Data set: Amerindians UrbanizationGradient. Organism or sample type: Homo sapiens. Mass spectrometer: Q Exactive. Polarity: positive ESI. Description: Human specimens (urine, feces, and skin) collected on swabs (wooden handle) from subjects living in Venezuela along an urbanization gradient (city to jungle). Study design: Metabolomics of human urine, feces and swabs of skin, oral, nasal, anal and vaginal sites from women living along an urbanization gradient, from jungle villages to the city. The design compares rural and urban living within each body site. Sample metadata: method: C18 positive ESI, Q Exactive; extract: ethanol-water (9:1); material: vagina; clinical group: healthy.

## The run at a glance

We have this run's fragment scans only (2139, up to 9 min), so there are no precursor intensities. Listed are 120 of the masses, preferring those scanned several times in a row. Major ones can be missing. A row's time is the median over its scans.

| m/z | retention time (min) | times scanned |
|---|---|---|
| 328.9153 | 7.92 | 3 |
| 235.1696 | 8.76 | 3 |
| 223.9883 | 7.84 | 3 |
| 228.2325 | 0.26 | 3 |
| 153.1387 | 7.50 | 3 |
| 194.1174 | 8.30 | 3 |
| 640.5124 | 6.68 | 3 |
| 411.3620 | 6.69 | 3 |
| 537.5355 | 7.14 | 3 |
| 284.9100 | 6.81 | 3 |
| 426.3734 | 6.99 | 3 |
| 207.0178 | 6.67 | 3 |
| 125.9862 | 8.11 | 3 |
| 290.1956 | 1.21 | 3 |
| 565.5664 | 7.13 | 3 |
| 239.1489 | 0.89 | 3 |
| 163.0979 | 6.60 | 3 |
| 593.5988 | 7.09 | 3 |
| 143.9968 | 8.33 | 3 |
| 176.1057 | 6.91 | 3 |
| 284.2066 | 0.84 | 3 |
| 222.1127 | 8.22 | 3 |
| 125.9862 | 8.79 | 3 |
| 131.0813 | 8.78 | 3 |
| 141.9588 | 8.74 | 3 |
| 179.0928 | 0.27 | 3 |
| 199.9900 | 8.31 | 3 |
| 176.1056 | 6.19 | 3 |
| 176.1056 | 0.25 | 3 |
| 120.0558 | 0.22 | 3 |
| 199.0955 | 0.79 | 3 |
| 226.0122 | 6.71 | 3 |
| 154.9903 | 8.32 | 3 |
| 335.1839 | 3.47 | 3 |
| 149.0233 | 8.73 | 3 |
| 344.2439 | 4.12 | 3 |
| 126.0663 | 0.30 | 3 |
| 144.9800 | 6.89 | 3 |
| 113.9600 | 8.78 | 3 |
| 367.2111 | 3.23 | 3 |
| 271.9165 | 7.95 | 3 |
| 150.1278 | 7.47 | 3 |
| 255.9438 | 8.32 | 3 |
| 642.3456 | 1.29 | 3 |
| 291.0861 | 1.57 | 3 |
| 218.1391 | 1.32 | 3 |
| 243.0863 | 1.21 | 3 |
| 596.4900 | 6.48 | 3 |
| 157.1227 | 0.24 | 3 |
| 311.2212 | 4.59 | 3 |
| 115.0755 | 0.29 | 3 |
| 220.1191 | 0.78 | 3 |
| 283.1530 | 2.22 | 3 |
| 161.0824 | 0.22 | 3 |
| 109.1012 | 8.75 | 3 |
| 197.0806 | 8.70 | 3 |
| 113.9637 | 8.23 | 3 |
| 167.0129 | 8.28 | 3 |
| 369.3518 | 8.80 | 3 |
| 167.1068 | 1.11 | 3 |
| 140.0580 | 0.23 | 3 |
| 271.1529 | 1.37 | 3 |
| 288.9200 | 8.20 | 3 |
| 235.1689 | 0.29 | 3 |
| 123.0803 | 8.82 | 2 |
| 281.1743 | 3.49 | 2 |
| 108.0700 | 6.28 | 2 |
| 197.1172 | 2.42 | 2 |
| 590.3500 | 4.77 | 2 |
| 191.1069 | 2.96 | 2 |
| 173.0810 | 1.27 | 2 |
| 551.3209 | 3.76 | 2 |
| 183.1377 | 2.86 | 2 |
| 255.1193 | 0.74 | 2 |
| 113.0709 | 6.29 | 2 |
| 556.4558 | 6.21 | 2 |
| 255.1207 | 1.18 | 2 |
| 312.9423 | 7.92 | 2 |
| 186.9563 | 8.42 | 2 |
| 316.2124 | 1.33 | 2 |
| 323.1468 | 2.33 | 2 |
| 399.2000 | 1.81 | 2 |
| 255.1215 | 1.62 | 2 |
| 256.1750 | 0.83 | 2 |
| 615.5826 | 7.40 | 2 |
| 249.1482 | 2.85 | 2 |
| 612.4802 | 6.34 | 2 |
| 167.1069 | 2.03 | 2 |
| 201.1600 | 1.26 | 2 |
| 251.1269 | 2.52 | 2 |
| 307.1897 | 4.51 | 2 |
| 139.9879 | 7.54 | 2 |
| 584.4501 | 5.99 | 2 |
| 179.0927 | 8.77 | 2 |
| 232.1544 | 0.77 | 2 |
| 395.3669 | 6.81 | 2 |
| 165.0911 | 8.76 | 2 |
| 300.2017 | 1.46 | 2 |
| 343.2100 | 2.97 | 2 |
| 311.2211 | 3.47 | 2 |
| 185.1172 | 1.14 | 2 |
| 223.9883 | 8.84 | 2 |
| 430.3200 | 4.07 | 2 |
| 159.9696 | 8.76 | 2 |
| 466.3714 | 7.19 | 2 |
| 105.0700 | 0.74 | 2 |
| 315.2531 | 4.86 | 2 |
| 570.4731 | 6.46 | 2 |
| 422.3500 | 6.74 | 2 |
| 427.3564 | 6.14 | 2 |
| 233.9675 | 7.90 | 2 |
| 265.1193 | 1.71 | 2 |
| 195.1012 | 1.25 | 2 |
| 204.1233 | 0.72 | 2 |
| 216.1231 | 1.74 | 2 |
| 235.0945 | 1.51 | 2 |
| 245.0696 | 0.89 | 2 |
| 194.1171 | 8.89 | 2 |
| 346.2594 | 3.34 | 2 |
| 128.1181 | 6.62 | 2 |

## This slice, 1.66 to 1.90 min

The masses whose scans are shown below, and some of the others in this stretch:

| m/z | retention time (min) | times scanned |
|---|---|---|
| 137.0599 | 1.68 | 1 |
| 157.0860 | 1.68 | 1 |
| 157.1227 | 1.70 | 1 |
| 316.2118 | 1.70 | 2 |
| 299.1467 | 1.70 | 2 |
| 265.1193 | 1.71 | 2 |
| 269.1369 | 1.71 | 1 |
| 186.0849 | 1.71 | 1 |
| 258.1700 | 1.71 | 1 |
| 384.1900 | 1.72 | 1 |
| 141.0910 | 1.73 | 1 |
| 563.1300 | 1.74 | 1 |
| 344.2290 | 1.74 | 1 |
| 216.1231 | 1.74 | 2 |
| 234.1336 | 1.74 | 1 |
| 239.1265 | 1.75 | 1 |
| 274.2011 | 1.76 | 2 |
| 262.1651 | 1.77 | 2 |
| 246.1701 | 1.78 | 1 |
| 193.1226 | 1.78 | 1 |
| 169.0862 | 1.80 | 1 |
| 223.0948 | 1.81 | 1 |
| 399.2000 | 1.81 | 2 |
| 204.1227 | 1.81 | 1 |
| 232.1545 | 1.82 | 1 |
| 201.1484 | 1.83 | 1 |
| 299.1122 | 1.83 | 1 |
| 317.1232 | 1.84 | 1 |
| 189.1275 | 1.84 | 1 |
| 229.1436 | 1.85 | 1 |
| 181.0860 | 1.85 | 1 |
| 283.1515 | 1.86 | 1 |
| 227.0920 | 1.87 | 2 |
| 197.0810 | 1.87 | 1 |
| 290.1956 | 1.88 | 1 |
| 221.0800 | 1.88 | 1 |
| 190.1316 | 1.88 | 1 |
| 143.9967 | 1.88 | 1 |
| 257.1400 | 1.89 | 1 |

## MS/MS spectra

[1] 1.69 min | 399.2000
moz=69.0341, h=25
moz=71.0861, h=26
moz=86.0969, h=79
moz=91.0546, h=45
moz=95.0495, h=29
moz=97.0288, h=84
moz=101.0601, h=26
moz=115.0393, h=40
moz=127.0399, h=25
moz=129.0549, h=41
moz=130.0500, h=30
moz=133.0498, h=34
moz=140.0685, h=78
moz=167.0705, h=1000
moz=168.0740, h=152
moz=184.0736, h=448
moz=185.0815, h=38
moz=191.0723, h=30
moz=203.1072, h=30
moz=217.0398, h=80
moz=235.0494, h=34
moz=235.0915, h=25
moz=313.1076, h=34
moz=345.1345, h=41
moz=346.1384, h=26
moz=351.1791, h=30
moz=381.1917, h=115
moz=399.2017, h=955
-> Fragments with one fitting formula: 97.0288 C5H5O2+, 86.0969 C5H12N+.

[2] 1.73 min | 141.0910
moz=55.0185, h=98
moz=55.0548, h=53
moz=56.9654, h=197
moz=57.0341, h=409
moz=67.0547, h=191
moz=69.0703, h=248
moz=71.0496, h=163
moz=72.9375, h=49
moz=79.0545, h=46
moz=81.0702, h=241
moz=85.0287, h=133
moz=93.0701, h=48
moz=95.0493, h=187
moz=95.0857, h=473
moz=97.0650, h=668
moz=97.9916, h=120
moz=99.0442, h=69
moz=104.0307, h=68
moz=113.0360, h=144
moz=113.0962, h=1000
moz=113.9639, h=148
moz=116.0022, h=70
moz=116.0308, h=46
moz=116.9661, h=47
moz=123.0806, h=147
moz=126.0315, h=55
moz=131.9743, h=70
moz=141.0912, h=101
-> Ion formula C8H13O2+; adduct and structure open. Confidence 0.99.
Annotated peaks: 55.0185: C3H3O+; 55.0548: C4H7+; 57.0341: C3H5O+; 67.0547: C5H7+; 69.0703: C5H9+; 71.0496: C4H7O+; 79.0545: C6H7+; 81.0702: C6H9+; 85.0287: C4H5O2+; 93.0701: C7H9+; 95.0493: C6H7O+; 95.0857: C7H11+; 97.0650: C6H9O+; 99.0442: C5H7O2+; 113.0962: C7H13O+; 141.0912: precursor

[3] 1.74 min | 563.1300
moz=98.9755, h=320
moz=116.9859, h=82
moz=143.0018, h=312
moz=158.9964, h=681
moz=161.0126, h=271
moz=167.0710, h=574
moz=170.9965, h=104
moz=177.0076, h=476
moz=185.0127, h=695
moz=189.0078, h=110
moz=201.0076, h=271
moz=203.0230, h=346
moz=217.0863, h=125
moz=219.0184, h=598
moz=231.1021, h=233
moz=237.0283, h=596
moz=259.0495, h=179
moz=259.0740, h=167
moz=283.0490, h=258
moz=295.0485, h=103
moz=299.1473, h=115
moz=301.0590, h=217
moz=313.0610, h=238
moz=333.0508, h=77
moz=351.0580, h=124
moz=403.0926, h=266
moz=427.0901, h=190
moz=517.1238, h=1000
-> Losses from the precursor: CH2O2 to 517.1238. Formula candidates: C19H33O15P2+, score 0.16.

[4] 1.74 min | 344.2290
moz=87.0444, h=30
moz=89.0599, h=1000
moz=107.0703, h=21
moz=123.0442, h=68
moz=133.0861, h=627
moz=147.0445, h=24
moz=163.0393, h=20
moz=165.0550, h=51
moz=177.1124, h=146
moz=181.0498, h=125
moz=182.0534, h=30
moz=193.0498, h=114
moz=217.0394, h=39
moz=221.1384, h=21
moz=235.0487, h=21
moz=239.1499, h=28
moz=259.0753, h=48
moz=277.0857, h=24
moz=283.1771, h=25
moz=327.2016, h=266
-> Best structure, with high confidence: heptaethylene glycol, OCCOCCOCCOCCOCCOCCOCCO (C14H30O8, [M+NH4]+). Confidence 0.93.
Annotated peaks: 89.0599: C4H9O2+ (piece *CCOCCO); 123.0442: C7H7O2+; 165.0550: C9H9O3+; 177.1124: C8H17O4+ (piece *CCOCCOCCOCCO); 327.2016: C14H31O8+
Possible structures for C14H30O8 [M+NH4]+ (probability): heptaethylene glycol, OCCOCCOCCOCCOCCOCCOCCO, p=0.93; other, p=0.07

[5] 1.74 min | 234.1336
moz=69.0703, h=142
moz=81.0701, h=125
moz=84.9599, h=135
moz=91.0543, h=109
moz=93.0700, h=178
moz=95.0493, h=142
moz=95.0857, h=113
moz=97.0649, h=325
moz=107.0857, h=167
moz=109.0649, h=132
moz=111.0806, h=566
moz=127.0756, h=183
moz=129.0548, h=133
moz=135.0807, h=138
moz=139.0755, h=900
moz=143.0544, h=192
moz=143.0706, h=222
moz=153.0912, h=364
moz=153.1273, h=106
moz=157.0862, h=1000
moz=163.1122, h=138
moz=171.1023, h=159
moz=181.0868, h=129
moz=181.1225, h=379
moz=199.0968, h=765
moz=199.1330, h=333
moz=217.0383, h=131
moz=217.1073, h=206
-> C10H20NO5+; most likely C10H16O5 as [M+NH4]+. No structure assigned. Confidence 0.96.
Annotated peaks: 69.0703: C5H9+; 81.0701: C6H9+; 91.0543: C7H7+; 93.0700: C7H9+; 95.0493: C6H7O+; 95.0857: C7H11+; 97.0649: C6H9O+; 107.0857: C8H11+; 109.0649: C7H9O+; 111.0806: C7H11O+; 127.0756: C7H11O2+; 129.0548: C6H9O3+; 139.0755: C8H11O2+; 143.0706: C7H11O3+; 153.0912: C9H13O2+; 157.0862: C8H13O3+; 171.1023: C9H15O3+; 181.0868: C10H13O3+; 199.0968: C10H15O4+; 217.1073: C10H17O5+

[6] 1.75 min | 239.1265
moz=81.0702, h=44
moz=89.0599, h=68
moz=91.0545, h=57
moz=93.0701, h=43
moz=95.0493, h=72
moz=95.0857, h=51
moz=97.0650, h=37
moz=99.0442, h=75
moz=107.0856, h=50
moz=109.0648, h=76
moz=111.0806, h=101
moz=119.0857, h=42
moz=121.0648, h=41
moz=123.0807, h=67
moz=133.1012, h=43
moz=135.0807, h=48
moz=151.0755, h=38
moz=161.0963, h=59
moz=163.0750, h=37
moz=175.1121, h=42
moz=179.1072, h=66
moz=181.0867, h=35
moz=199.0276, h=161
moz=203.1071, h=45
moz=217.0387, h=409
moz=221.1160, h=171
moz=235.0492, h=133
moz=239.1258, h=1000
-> Losses from the precursor: H2O to 221.1160. Fragments with one fitting formula: 119.0857 C9H11+, 107.0856 C8H11+, 95.0857 C7H11+, 93.0701 C7H9+, 91.0545 C7H7+, 89.0599 C4H9O2+, 81.0702 C6H9+. Possible markers: 89.0599 (polyethylene glycol unit).

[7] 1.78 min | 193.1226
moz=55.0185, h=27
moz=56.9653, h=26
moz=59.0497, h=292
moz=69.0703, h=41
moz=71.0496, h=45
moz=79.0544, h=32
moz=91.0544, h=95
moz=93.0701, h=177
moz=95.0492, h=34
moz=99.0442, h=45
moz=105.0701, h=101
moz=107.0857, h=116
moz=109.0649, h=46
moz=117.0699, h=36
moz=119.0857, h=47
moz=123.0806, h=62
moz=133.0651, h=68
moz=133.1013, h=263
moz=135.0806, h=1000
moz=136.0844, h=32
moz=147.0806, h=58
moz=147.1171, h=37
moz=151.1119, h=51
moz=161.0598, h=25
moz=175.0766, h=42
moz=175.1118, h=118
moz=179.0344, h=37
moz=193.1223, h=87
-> Ion formula C12H17O2+; adduct and structure open. Confidence 1.00.
Annotated peaks: 59.0497: C3H7O+; 69.0703: C5H9+; 71.0496: C4H7O+; 91.0544: C7H7+; 93.0701: C7H9+; 99.0442: C5H7O2+; 105.0701: C8H9+; 107.0857: C8H11+; 109.0649: C7H9O+; 119.0857: C9H11+; 133.0651: C9H9O+; 147.0806: C10H11O+; 151.1119: C10H15O+; 175.1118: C12H15O+; 193.1223: precursor

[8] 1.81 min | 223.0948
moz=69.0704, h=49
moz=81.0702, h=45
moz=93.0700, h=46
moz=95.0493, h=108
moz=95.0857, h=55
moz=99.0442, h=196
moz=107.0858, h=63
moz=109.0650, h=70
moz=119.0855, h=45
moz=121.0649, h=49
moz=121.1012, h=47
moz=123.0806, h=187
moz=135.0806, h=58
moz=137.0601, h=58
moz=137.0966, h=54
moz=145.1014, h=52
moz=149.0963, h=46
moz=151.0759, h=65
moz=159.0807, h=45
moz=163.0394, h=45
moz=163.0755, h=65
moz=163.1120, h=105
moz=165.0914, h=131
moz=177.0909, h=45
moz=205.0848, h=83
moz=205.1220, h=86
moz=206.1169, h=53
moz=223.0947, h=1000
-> Ion formula probably C10H16NaO4+. Confidence 0.63.
Annotated peaks: 69.0704: C5H9+; 81.0702: C6H9+; 93.0700: C7H9+; 95.0493: C6H7O+; 95.0857: C7H11+; 99.0442: C5H7O2+; 107.0858: C8H11+; 109.0650: C7H9O+; 119.0855: C9H11+; 121.0649: C8H9O+; 137.0601: C8H9O2+; 137.0966: C9H13O+; 149.0963: C10H13O+; 151.0759: C9H11O2+; 163.0755: C10H11O2+; 165.0914: C10H13O2+; 205.0848: C10H14NaO3+; 223.0947: precursor

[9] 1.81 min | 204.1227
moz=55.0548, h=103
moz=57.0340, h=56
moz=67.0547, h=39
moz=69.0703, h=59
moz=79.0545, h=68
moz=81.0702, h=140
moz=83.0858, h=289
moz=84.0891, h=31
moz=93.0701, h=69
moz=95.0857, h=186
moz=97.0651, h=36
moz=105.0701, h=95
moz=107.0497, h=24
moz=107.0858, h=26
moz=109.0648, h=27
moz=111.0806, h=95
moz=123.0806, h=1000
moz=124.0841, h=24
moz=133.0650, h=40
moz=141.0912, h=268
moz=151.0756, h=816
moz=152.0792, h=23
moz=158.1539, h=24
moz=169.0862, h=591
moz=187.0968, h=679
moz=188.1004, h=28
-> Ion formula C9H18NO4+; adduct and structure open. Confidence 1.00.
Annotated peaks: 55.0548: C4H7+; 57.0340: C3H5O+; 69.0703: C5H9+; 79.0545: C6H7+; 81.0702: C6H9+; 83.0858: C6H11+; 93.0701: C7H9+; 95.0857: C7H11+; 105.0701: C8H9+; 111.0806: C7H11O+; 141.0912: C8H13O2+; 151.0756: C9H11O2+; 169.0862: C9H13O3+; 187.0968: C9H15O4+

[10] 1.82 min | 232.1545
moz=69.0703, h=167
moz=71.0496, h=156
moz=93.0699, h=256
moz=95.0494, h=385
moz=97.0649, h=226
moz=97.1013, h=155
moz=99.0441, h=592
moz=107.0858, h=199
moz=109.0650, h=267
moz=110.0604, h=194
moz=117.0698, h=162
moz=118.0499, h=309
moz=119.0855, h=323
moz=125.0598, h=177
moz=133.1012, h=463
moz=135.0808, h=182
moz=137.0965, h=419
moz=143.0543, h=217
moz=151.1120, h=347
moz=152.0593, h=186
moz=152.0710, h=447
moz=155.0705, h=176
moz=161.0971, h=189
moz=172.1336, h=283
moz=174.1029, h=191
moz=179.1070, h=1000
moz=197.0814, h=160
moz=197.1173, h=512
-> Ion formula C11H22NO4+; adduct and structure open. Confidence 1.00.
Annotated peaks: 69.0703: C5H9+; 71.0496: C4H7O+; 93.0699: C7H9+; 95.0494: C6H7O+; 97.0649: C6H9O+; 97.1013: C7H13+; 99.0441: C5H7O2+; 107.0858: C8H11+; 109.0650: C7H9O+; 117.0698: C9H9+; 119.0855: C9H11+; 125.0598: C7H9O2+; 137.0965: C9H13O+; 151.1120: C10H15O+; 152.0710: C8H10NO2+; 155.0705: C8H11O3+; 161.0971: C11H13O+; 172.1336: C9H18NO2+; 179.1070: C11H15O2+; 197.1173: C11H17O3+

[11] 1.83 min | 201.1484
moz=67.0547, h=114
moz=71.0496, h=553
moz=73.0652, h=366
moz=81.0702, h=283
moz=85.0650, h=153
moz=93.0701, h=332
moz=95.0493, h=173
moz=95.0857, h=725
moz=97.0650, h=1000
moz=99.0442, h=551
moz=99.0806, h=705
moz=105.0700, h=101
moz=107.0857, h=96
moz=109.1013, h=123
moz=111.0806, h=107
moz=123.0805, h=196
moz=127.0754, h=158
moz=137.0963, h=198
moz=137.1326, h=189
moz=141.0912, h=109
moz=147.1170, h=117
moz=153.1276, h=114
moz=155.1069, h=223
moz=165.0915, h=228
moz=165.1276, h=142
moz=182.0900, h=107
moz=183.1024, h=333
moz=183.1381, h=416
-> C11H21O3+; most likely C11H20O3 as [M+H]+. No structure assigned. Confidence 0.87.
Annotated peaks: 67.0547: C5H7+; 71.0496: C4H7O+; 73.0652: C4H9O+; 81.0702: C6H9+; 85.0650: C5H9O+; 93.0701: C7H9+; 95.0493: C6H7O+; 95.0857: C7H11+; 97.0650: C6H9O+; 99.0442: C5H7O2+; 99.0806: C6H11O+; 105.0700: C8H9+; 107.0857: C8H11+; 109.1013: C8H13+; 111.0806: C7H11O+; 127.0754: C7H11O2+; 137.0963: C9H13O+; 137.1326: C10H17+; 141.0912: C8H13O2+; 147.1170: C11H15+; 153.1276: C10H17O+; 155.1069: C9H15O2+; 165.1276: C11H17O+; 183.1381: C11H19O2+

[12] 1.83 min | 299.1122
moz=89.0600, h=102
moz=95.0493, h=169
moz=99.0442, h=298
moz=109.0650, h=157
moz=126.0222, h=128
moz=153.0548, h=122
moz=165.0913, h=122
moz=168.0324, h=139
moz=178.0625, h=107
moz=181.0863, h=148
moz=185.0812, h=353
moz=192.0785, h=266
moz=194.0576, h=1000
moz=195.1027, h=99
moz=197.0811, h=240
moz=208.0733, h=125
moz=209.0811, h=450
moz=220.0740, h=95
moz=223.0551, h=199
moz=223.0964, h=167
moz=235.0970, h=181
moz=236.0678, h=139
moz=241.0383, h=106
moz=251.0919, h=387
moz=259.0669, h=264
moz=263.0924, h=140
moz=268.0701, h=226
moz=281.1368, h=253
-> Ion formula C14H19O7+; adduct and structure open. This scan alone may not settle the call. Confidence 0.95.
Annotated peaks: 89.0600: C4H9O2+; 95.0493: C6H7O+; 99.0442: C5H7O2+; 109.0650: C7H9O+; 153.0548: C8H9O3+; 165.0913: C10H13O2+; 178.0625: C10H10O3+•; 181.0863: C10H13O3+; 185.0812: C9H13O4+; 192.0785: C11H12O3+•; 194.0576: C10H10O4+•; 195.1027: C11H15O3+; 197.0811: C10H13O4+; 208.0733: C11H12O4+•; 209.0811: C11H13O4+; 223.0964: C12H15O4+; 235.0970: C13H15O4+; 236.0678: C12H12O5+•; 251.0919: C13H15O5+; 263.0924: C14H15O5+

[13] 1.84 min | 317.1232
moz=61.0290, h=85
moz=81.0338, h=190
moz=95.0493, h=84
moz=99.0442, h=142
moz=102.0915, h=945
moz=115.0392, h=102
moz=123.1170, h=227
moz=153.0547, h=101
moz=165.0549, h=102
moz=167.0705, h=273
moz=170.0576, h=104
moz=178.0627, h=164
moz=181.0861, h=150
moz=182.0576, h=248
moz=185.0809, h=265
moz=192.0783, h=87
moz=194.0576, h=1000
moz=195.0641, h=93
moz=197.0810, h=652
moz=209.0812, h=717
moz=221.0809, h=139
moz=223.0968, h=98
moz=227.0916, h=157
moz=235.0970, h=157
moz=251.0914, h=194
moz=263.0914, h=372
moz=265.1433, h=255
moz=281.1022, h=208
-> C14H21O8+; most likely C14H20O8 as [M+H]+. No structure assigned. Confidence 0.93.
Annotated peaks: 61.0290: C2H5O2+; 81.0338: C5H5O+; 95.0493: C6H7O+; 99.0442: C5H7O2+; 115.0392: C5H7O3+; 123.1170: C9H15+; 153.0547: C8H9O3+; 165.0549: C9H9O3+; 167.0705: C9H11O3+; 170.0576: C8H10O4+•; 178.0627: C10H10O3+•; 181.0861: C10H13O3+; 182.0576: C9H10O4+•; 185.0809: C9H13O4+; 194.0576: C10H10O4+•; 197.0810: C10H13O4+; 209.0812: C11H13O4+; 221.0809: C12H13O4+; 223.0968: C12H15O4+; 227.0916: C11H15O5+; 235.0970: C13H15O4+; 251.0914: C13H15O5+; 263.0914: C14H15O5+; 281.1022: C14H17O6+

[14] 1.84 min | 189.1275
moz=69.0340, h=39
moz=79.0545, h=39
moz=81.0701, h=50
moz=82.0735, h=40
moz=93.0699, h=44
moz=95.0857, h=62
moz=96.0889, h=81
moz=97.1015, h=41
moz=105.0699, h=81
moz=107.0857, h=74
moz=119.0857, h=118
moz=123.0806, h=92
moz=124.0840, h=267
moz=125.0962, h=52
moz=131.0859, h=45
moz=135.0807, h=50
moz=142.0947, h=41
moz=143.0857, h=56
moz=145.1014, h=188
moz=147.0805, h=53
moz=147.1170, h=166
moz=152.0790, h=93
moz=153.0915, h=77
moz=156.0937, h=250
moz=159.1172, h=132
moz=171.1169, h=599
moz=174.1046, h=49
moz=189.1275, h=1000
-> Ion formula C13H17O+; adduct and structure open. Confidence 0.99.
Annotated peaks: 69.0340: C4H5O+; 79.0545: C6H7+; 81.0701: C6H9+; 93.0699: C7H9+; 95.0857: C7H11+; 97.1015: C7H13+; 105.0699: C8H9+; 107.0857: C8H11+; 119.0857: C9H11+; 131.0859: C10H11+; 143.0857: C11H11+; 145.1014: C11H13+; 147.0805: C10H11O+; 147.1170: C11H15+; 156.0937: C12H12+•; 159.1172: C12H15+; 171.1169: C13H15+; 189.1275: precursor

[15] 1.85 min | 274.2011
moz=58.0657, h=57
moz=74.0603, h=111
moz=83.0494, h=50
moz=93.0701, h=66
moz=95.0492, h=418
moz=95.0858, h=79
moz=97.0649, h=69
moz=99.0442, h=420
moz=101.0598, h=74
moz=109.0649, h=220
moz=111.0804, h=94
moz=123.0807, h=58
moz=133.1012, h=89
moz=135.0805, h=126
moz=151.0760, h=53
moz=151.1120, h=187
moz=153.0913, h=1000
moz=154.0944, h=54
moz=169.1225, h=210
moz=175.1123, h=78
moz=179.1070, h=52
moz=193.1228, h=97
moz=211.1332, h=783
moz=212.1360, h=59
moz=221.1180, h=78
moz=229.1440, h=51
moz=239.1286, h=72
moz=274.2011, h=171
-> Ion formula C14H28NO4+; adduct and structure open. This scan alone may not settle the call. Confidence 0.93.
Annotated peaks: 83.0494: C5H7O+; 93.0701: C7H9+; 95.0492: C6H7O+; 95.0858: C7H11+; 97.0649: C6H9O+; 99.0442: C5H7O2+; 101.0598: C5H9O2+; 109.0649: C7H9O+; 111.0804: C7H11O+; 169.1225: C10H17O2+; 175.1123: C12H15O+; 179.1070: C11H15O2+; 193.1228: C12H17O2+; 211.1332: C12H19O3+; 229.1440: C12H21O4+; 274.2011: precursor

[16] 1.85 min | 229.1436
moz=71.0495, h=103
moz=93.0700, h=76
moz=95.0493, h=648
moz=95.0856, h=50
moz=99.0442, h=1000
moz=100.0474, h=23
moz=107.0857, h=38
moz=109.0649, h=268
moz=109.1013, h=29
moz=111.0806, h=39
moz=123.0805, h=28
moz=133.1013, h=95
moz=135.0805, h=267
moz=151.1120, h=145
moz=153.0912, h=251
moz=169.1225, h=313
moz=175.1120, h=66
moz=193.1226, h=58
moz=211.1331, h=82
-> C12H21O4+; most likely C12H20O4 as [M+H]+. No structure assigned. Confidence 0.96.
Annotated peaks: 71.0495: C4H7O+; 93.0700: C7H9+; 95.0493: C6H7O+; 95.0856: C7H11+; 99.0442: C5H7O2+; 109.0649: C7H9O+; 151.1120: C10H15O+; 153.0912: C9H13O2+; 169.1225: C10H17O2+; 175.1120: C12H15O+; 193.1226: C12H17O2+; 211.1331: C12H19O3+

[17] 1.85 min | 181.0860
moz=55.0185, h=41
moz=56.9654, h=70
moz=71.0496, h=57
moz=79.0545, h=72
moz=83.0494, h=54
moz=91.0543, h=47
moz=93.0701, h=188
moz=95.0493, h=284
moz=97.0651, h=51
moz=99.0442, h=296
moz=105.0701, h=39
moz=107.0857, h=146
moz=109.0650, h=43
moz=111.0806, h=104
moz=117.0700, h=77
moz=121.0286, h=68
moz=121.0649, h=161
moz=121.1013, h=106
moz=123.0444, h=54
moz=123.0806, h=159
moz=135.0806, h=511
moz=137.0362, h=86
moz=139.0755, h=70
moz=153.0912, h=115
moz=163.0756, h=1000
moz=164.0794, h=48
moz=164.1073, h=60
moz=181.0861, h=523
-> Ion formula C10H13O3+; adduct and structure open. Confidence 1.00.
Annotated peaks: 55.0185: C3H3O+; 71.0496: C4H7O+; 79.0545: C6H7+; 83.0494: C5H7O+; 91.0543: C7H7+; 93.0701: C7H9+; 95.0493: C6H7O+; 97.0651: C6H9O+; 99.0442: C5H7O2+; 107.0857: C8H11+; 109.0650: C7H9O+; 111.0806: C7H11O+; 117.0700: C9H9+; 121.0286: C7H5O2+; 121.0649: C8H9O+; 123.0444: C7H7O2+; 139.0755: C8H11O2+; 153.0912: C9H13O2+; 163.0756: C10H11O2+; 181.0861: precursor

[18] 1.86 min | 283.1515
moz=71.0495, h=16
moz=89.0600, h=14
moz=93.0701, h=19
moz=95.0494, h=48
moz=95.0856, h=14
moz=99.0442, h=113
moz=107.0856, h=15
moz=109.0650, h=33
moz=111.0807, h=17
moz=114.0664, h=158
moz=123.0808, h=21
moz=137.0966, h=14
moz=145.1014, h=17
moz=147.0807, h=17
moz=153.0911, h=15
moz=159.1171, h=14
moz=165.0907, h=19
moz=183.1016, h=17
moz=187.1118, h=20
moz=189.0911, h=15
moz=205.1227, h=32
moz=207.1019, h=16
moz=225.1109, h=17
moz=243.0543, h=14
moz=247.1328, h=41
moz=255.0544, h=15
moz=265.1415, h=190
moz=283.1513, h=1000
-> Ion formula probably C13H24NaO5+. This scan alone may not settle the call. Confidence 0.84.
Annotated peaks: 71.0495: C4H7O+; 89.0600: C4H9O2+; 93.0701: C7H9+; 95.0494: C6H7O+; 95.0856: C7H11+; 99.0442: C5H7O2+; 107.0856: C8H11+; 109.0650: C7H9O+; 111.0807: C7H11O+; 137.0966: C9H13O+; 145.1014: C11H13+; 147.0807: C10H11O+; 153.0911: C9H13O2+; 159.1171: C12H15+; 165.0907: C10H13O2+; 183.1016: C10H15O3+; 187.1118: C13H15O+; 205.1227: C13H17O2+; 225.1109: C10H18NaO4+; 265.1415: C13H22NaO4+; 283.1513: precursor

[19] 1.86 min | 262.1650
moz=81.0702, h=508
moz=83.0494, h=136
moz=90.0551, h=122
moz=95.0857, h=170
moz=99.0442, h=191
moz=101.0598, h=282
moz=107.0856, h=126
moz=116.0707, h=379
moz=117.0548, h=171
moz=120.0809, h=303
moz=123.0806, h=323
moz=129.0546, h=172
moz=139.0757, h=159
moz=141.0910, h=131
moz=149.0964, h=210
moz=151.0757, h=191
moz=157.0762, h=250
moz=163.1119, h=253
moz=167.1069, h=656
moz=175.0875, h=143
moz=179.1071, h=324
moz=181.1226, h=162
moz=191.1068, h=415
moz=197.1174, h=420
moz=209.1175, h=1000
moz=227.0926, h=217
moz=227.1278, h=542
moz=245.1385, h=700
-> Ion formula C12H24NO5+; adduct and structure open. Confidence 1.00.
Annotated peaks: 81.0702: C6H9+; 83.0494: C5H7O+; 95.0857: C7H11+; 99.0442: C5H7O2+; 101.0598: C5H9O2+; 107.0856: C8H11+; 117.0548: C5H9O3+; 129.0546: C6H9O3+; 139.0757: C8H11O2+; 141.0910: C8H13O2+; 149.0964: C10H13O+; 151.0757: C9H11O2+; 163.1119: C11H15O+; 167.1069: C10H15O2+; 179.1071: C11H15O2+; 181.1226: C11H17O2+; 191.1068: C12H15O2+; 197.1174: C11H17O3+; 209.1175: C12H17O3+; 227.1278: C12H19O4+; 245.1385: C12H21O5+

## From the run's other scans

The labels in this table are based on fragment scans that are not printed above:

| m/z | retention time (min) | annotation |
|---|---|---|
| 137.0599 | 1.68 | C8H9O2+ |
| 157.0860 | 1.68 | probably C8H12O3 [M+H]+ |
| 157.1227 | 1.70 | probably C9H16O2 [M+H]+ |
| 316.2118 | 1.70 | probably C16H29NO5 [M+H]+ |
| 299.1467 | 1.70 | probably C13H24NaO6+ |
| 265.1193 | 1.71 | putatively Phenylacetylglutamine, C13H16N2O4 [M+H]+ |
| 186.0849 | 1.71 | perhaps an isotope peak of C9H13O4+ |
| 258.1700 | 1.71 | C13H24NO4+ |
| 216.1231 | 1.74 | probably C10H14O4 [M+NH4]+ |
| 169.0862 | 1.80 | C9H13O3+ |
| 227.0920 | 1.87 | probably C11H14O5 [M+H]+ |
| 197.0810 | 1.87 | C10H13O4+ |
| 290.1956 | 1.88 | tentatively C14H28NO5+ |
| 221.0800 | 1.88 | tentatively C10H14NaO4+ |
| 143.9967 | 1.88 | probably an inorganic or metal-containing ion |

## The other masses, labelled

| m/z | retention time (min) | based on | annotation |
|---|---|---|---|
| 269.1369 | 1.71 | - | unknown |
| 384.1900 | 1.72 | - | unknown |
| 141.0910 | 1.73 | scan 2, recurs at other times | C8H13O2+ (perhaps background, or a peak's tail) |
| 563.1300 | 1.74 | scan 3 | unknown |
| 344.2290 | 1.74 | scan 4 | heptaethylene glycol, C14H30O8 [M+NH4]+, usually a lab contaminant |
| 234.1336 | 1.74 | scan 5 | probably C10H16O5 [M+NH4]+ |
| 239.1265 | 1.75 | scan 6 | unknown |
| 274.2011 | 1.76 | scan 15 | probably C14H28NO4+ |
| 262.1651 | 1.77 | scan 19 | C12H24NO5+ |
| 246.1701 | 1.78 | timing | probably [M+NH4]+ of the molecule that gives 229.1436 (C12H20O4) |
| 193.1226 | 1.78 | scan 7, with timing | probably [M+H-2H2O]+ of the molecule that gives 229.1436 (C12H20O4) |
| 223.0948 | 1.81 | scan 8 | tentatively C10H16NaO4+ |
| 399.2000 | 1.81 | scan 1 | unknown |
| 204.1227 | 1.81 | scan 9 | C9H18NO4+ |
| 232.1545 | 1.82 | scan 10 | C11H22NO4+ |
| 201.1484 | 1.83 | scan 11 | probably C11H20O3 [M+H]+ |
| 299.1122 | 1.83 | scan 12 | probably C14H19O7+ |
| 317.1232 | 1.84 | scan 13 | probably C14H20O8 [M+H]+ |
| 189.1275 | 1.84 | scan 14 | C13H17O+ |
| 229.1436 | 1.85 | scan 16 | probably C12H20O4 [M+H]+ |
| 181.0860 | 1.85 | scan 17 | C10H13O3+ |
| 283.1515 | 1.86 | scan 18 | tentatively C13H24NaO5+ |
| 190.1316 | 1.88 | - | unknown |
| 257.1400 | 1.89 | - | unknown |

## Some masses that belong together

- At 1.85 min, 3 masses probably come from one molecule, C12H20O4: 229.1436 [M+H]+, 246.1701 [M+NH4]+ and 193.1226 [M+H-2H2O]+.